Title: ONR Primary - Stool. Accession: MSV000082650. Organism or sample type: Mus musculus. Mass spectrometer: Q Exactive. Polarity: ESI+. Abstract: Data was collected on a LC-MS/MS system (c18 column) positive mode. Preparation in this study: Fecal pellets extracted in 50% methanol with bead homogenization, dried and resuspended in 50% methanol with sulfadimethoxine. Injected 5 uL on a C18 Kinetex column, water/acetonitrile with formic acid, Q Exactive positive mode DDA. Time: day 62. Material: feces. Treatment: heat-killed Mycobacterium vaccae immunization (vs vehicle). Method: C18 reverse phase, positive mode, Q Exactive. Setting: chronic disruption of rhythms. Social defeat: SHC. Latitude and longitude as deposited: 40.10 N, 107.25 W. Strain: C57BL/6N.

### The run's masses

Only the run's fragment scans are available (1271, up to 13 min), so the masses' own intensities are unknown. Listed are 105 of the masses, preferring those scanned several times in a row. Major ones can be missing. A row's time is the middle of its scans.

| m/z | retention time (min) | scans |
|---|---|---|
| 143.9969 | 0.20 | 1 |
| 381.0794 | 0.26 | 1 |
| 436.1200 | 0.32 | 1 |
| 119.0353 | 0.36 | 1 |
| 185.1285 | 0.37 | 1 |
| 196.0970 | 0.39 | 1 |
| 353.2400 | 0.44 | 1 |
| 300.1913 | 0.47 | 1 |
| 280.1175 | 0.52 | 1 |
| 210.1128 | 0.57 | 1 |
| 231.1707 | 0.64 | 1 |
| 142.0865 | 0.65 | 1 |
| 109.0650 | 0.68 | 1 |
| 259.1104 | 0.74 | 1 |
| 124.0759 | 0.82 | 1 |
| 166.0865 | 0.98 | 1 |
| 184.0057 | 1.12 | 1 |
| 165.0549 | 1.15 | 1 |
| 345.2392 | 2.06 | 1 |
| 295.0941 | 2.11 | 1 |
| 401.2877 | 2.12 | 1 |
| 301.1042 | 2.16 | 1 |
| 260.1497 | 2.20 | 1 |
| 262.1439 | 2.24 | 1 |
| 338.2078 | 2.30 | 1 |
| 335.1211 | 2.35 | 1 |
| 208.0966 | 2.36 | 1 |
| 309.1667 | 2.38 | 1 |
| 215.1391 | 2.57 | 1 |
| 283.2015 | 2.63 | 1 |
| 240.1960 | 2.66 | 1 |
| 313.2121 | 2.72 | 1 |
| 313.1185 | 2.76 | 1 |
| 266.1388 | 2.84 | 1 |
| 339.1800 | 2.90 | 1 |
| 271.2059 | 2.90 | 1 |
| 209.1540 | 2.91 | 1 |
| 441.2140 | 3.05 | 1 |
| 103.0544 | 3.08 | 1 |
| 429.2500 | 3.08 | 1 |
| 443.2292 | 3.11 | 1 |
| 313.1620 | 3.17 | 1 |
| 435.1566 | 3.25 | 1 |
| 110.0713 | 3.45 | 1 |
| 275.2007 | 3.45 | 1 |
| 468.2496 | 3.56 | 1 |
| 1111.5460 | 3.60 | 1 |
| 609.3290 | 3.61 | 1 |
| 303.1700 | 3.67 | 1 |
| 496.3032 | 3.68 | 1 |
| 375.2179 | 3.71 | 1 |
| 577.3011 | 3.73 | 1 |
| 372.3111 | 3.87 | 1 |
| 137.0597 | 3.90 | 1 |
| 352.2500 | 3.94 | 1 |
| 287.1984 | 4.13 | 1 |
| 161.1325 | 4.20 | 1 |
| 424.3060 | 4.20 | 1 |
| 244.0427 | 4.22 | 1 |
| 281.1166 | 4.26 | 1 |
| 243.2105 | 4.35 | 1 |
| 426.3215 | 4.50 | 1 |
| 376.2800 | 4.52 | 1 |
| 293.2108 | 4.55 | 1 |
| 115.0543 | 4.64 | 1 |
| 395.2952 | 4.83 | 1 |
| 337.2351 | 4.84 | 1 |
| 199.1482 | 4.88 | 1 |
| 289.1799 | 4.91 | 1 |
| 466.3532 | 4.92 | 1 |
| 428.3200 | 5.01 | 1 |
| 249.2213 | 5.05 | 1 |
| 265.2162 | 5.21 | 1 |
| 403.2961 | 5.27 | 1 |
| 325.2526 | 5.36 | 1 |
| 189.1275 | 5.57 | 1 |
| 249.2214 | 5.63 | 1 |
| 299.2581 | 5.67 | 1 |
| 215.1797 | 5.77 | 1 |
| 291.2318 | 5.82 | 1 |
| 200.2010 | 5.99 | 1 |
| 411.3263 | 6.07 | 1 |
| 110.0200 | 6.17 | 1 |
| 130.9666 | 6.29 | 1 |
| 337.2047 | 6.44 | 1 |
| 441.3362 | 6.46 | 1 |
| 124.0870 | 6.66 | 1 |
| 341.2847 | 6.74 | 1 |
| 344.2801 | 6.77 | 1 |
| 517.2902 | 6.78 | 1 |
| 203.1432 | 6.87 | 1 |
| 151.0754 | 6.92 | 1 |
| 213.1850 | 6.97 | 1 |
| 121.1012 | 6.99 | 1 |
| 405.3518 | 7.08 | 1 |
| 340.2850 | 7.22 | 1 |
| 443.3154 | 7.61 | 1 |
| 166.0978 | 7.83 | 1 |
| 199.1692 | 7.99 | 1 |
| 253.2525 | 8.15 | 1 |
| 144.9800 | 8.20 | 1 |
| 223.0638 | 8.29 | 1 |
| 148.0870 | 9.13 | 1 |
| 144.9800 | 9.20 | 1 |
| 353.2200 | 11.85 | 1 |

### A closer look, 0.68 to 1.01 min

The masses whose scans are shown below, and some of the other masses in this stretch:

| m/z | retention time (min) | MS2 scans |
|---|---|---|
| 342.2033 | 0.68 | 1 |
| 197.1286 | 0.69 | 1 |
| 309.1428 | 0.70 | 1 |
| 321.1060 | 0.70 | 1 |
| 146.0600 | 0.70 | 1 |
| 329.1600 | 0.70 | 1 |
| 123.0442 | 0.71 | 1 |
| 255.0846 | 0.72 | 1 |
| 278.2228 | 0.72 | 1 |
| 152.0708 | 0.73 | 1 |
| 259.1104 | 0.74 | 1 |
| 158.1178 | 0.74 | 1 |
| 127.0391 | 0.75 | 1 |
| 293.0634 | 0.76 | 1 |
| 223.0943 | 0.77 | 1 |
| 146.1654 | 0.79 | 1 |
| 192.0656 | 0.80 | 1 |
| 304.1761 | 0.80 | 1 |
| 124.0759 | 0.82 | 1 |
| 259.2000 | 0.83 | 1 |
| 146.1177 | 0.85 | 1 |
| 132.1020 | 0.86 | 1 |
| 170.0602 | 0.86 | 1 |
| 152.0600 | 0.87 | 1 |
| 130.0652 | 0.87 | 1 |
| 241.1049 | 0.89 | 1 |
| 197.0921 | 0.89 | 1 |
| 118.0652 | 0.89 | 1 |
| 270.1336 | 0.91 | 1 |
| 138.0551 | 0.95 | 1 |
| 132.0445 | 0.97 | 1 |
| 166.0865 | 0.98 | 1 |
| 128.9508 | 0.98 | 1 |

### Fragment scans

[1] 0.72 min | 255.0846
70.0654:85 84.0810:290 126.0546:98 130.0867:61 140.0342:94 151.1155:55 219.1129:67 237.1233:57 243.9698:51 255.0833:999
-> Low-mass fragments fit 84.0810 C5H10N+, 70.0654 C4H8N+. Formula: undetermined. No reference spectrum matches.

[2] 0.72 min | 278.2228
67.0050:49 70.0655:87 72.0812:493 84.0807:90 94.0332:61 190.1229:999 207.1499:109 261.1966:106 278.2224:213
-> Likely formula C16H27N3O ([M+H]+, ion C16H28N3O+). (p = 0.90).
Annotated peaks:
70.0655 C4H8N+
72.0812 C4H10N+
84.0807 C5H10N+ (loss of C11H18N2O)
190.1229 C12H16NO+ (loss of C4H12N2)
207.1499 C12H19N2O+ (loss of C4H9N)
261.1966 C16H25N2O+ (loss of NH3)
278.2224 precursor
Candidates for C16H27N3O [M+H]+, with the chance of each:
NCCCCNCCCNC(=O)CCc1ccccc1 (in silico) 14%
CCc1ccc(C(=O)NCCCNCCCCN)cc1 (in silico) 5%
NCCCNCCCCNC(=O)CCc1ccccc1 (in silico) 3%
none of these 78%

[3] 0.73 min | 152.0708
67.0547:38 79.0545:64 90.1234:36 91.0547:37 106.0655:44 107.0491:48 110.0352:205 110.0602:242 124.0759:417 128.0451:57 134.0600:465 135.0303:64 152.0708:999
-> Composition C8H10NO2+; not identified further. (p = 0.99).
Annotated peaks:
67.0547 C5H7+ (loss of C3H3NO2)
79.0545 C6H7+ (loss of C2H3NO2)
91.0547 C7H7+ (loss of CH3NO2)
106.0655 C7H8N+ (loss of CH2O2)
107.0491 C7H7O+ (loss of CH3NO)
110.0602 C6H8NO+ (loss of C2H2O)
124.0759 C7H10NO+ (loss of CO)
134.0600 C8H8NO+ (loss of H2O)
152.0708 precursor

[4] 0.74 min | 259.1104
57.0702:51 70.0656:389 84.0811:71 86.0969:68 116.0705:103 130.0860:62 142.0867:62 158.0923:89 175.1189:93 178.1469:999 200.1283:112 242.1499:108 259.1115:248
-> Low-mass fragments fit 142.0867 C7H12NO2+, 116.0705 C5H10NO2+, 86.0969 C5H12N+, 84.0811 C5H10N+, 70.0656 C4H8N+, 57.0702 C4H9+. Formula candidates: C11H19N2O3S+, score 0.33. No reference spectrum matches.

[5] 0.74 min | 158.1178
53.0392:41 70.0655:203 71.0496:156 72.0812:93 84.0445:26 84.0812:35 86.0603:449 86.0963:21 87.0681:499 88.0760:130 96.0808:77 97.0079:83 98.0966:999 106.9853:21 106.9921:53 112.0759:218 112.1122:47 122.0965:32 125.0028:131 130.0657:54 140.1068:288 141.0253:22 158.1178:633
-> Likely formula C8H15NO2 ([M+H]+, ion C8H16NO2+). (p = 0.77).
Annotated peaks:
53.0392 C4H5+ (loss of C4H11NO2)
70.0655 C4H8N+ (loss of C4H8O2)
71.0496 C4H7O+ (loss of C4H9NO)
72.0812 C4H10N+ (loss of C4H6O2)
86.0603 C4H8NO+ (loss of C4H8O)
88.0760 C4H10NO+ (loss of C4H6O)
96.0808 C6H10N+ (loss of C2H6O2)
98.0966 C6H12N+ (loss of C2H4O2)
112.0759 C6H10NO+ (loss of C2H6O)
112.1122 C7H14N+ (loss of CH2O2)
140.1068 C8H14NO+ (loss of H2O)
158.1178 precursor

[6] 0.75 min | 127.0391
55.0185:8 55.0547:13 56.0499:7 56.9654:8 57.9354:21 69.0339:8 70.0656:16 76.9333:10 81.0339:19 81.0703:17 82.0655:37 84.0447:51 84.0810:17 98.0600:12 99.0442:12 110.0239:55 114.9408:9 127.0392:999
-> Neutral losses: CO to 99.0442, CH2O2 to 81.0339. Low-mass fragments fit 99.0442 C5H7O2+, 81.0339 C5H5O+, 69.0339 C4H5O+, 55.0547 C4H7+, 55.0185 C3H3O+. Formula: undetermined. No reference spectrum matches.

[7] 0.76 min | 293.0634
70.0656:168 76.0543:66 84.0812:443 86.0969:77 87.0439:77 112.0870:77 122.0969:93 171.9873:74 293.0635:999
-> Low-mass fragments fit 112.0870 C5H10N3+, 87.0439 C4H7O2+, 86.0969 C5H12N+, 84.0812 C5H10N+, 70.0656 C4H8N+. Formula: undetermined. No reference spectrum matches.

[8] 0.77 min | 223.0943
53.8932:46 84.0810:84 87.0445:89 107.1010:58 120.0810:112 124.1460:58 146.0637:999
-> Low-mass fragments fit 120.0810 C8H10N+, 87.0445 C4H7O2+, 84.0810 C5H10N+. Formula: undetermined. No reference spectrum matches.

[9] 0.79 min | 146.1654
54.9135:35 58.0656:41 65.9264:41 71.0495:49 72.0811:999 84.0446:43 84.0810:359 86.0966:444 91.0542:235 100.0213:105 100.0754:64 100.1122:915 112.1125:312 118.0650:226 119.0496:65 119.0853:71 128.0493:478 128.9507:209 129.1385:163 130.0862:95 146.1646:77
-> Best structure, with high confidence: spermidine, NCCCCNCCCN (C7H19N3, [M+H]+). (p = 0.94). Likely class: Organonitrogen compounds.
Annotated peaks:
58.0656 C3H8N+ (loss of C4H12N2)
72.0811 C4H10N+ (loss of C3H10N2)
86.0966 C5H12N+ (loss of C2H8N2)
100.1122 C6H14N+ (loss of CH6N2)
129.1385 C7H17N2+ (loss of NH3)
146.1646 precursor
Candidates for C7H19N3 [M+H]+, with the chance of each:
spermidine, NCCCCNCCCN 94%
none of these 6%

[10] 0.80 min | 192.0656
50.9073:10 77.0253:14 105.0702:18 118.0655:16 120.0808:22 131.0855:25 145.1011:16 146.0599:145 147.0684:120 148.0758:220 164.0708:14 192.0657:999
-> Likely formula C10H9NO3 ([M+H]+, ion C10H10NO3+). (p = 0.95).
Annotated peaks:
105.0702 C8H9+ (loss of C2HNO3)
118.0655 C8H8N+ (loss of C2H2O3)
120.0808 C8H10N+ (loss of C2O3)
146.0599 C9H8NO+ (loss of CH2O2)
147.0684 C9H9NO+•
148.0758 C9H10NO+ (loss of CO2)
164.0708 C9H10NO2+ (loss of CO)
192.0657 precursor

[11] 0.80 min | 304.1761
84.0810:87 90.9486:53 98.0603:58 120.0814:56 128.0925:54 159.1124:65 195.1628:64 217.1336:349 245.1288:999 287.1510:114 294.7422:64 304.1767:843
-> [M+H]+ of C15H21N5O2; probably N=C(N)NCCCC1NC(=O)C(Cc2ccccc2)NC1=O or a near isomer. (p = 0.72). Likely class: Carboxylic acids and derivatives.
Annotated peaks:
84.0810 C5H10N+
98.0603 C5H8NO+
120.0814 C8H10N+ (loss of C7H12N4O2)
159.1124 C7H15N2O2+ (loss of C8H7N3)
217.1336 C13H17N2O+ (loss of C2H5N3O)
245.1288 C14H17N2O2+ (loss of CH5N3)
287.1510 C15H19N4O2+ (loss of NH3)
304.1767 precursor

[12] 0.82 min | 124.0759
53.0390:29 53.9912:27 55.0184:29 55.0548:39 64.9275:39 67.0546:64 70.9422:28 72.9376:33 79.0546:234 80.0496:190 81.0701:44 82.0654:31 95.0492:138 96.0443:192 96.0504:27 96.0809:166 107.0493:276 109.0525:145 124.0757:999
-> Composition C7H10NO+; not identified further. (p = 1.00).
Annotated peaks:
53.0390 C4H5+ (loss of C3H5NO)
55.0184 C3H3O+ (loss of C4H7N)
55.0548 C4H7+ (loss of C3H3NO)
67.0546 C5H7+ (loss of C2H3NO)
79.0546 C6H7+ (loss of CH3NO)
80.0496 C5H6N+ (loss of C2H4O)
81.0701 C6H9+ (loss of HNCO)
82.0654 C5H8N+ (loss of C2H2O)
95.0492 C6H7O+ (loss of CH3N)
96.0443 C5H6NO+ (loss of C2H4)
96.0809 C6H10N+ (loss of CO)
107.0493 C7H7O+ (loss of NH3)
109.0525 C6H7NO+•
124.0757 precursor

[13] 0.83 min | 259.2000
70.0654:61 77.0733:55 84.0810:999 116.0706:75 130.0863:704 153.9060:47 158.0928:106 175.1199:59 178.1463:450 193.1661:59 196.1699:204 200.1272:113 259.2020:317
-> Neutral losses: C3H9N to 200.1272. Low-mass fragments fit 130.0863 C6H12NO2+, 116.0706 C5H10NO2+, 84.0810 C5H10N+, 70.0654 C4H8N+. Formula: undetermined. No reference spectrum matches.

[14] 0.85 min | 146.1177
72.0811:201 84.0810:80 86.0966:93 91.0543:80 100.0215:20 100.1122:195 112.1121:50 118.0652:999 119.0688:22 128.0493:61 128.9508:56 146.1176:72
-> Composition C7H16NO2+; not identified further.

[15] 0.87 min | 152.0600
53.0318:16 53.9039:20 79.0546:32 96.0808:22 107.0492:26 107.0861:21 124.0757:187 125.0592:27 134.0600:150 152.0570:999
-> Low-mass fragments fit 107.0492 C7H7O+, 79.0546 C6H7+. Formula: undetermined. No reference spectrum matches.

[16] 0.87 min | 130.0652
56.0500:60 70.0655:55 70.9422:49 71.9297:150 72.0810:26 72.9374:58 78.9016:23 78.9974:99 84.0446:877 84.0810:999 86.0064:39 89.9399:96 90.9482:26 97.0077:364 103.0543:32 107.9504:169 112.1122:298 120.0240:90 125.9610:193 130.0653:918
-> Best ion formula, uncertain: C9H8N+. Possibly formed in the source. Much of the strong signal is not assigned to this ion.

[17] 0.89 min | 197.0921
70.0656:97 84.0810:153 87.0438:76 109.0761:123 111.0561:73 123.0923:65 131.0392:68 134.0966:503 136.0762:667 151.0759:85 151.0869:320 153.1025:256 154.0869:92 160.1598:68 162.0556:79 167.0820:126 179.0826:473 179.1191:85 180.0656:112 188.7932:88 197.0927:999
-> Composition C9H13N2O3+; not identified further. (p = 1.00).
Annotated peaks:
70.0656 C4H8N+ (loss of C5H5NO3)
84.0810 C5H10N+ (loss of C4H3NO3)
87.0438 C4H7O2+ (loss of C5H6N2O)
109.0761 C6H9N2+ (loss of C3H4O3)
111.0561 C5H7N2O+ (loss of C4H6O2)
123.0923 C7H11N2+ (loss of C2H2O3)
136.0762 C8H10NO+ (loss of CH3NO2)
151.0869 C8H11N2O+ (loss of CH2O2)
153.1025 C8H13N2O+ (loss of CO2)
154.0869 C8H12NO2+ (loss of HNCO)
162.0556 C9H8NO2+ (loss of H2O + NH3)
167.0820 C8H11N2O2+ (loss of CH2O)
179.0826 C9H11N2O2+ (loss of H2O)
180.0656 C9H10NO3+ (loss of NH3)
197.0927 precursor

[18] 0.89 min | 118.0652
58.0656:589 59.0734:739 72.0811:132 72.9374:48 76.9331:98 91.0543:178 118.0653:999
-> Composition C8H8N+; not identified further.

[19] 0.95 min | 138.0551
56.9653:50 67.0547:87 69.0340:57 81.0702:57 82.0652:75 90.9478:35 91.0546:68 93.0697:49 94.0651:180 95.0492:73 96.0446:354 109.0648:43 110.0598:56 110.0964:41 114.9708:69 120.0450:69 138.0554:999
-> Composition C7H8NO2+; not identified further. (p = 1.00).
Annotated peaks:
67.0547 C5H7+ (loss of C2HNO2)
69.0340 C4H5O+ (loss of C3H3NO)
82.0652 C5H8N+ (loss of C2O2)
94.0651 C6H8N+ (loss of CO2)
95.0492 C6H7O+ (loss of HNCO)
96.0446 C5H6NO+ (loss of C2H2O)
110.0598 C6H8NO+ (loss of CO)
120.0450 C7H6NO+ (loss of H2O)
138.0554 precursor

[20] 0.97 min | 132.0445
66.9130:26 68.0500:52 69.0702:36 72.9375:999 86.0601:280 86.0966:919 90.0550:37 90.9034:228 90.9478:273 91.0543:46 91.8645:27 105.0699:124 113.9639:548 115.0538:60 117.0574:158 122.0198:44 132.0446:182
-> Low-mass fragments fit 68.0500 C4H6N+. Formula: undetermined. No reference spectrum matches.

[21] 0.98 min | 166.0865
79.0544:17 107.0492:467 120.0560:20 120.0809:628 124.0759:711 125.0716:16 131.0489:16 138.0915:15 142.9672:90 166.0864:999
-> Likely formula C9H11NO2 ([M+H]+, ion C9H12NO2+). (p = 0.98).
Annotated peaks:
107.0492 C7H7O+ (loss of C2H5NO)
120.0809 C8H10N+ (loss of CH2O2)
124.0759 C7H10NO+ (loss of C2H2O)
166.0864 precursor
Candidates for C9H11NO2 [M+H]+, with the chance of each:
N-(4-hydroxy-2-methylphenyl)acetamide, CC(=O)Nc1ccc(O)cc1C 35%
none of these 65%

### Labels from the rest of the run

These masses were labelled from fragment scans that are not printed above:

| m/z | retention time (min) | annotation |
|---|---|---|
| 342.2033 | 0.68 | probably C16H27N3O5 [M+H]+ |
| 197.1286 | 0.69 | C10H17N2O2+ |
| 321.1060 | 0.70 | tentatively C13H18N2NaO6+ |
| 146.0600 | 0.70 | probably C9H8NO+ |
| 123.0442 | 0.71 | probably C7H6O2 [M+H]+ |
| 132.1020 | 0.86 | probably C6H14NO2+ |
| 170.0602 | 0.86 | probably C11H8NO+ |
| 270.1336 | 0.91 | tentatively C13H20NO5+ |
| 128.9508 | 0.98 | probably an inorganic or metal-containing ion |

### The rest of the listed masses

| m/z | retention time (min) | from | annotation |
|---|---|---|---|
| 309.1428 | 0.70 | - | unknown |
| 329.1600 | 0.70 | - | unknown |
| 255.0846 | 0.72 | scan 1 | unknown |
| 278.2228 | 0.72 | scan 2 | probably C16H27N3O [M+H]+ |
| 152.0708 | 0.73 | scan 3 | C8H10NO2+ |
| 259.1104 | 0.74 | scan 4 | unknown |
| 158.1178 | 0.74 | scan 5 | probably C8H15NO2 [M+H]+ |
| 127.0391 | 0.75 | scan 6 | unknown |
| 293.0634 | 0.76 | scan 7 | unknown |
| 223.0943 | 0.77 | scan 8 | unknown |
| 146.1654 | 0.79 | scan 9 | spermidine, C7H19N3 [M+H]+ |
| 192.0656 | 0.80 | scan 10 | probably C10H9NO3 [M+H]+ |
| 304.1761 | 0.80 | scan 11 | likely N=C(N)NCCCC1NC(=O)C(Cc2ccccc2)NC1=O or an isomer, C15H21N5O2 [M+H]+ |
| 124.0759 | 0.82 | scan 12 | C7H10NO+ |
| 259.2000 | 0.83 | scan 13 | unknown |
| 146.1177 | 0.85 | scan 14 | probably C7H16NO2+ |
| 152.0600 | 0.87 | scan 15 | unknown |
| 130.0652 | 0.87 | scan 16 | tentatively C9H8N+ (the spectrum may be mixed) |
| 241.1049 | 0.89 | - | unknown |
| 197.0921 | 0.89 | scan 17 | C9H13N2O3+ |
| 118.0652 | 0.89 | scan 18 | probably C8H8N+ |
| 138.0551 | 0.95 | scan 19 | C7H8NO2+ |
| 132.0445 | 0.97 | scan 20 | unknown |
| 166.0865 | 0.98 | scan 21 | probably C9H11NO2 [M+H]+ |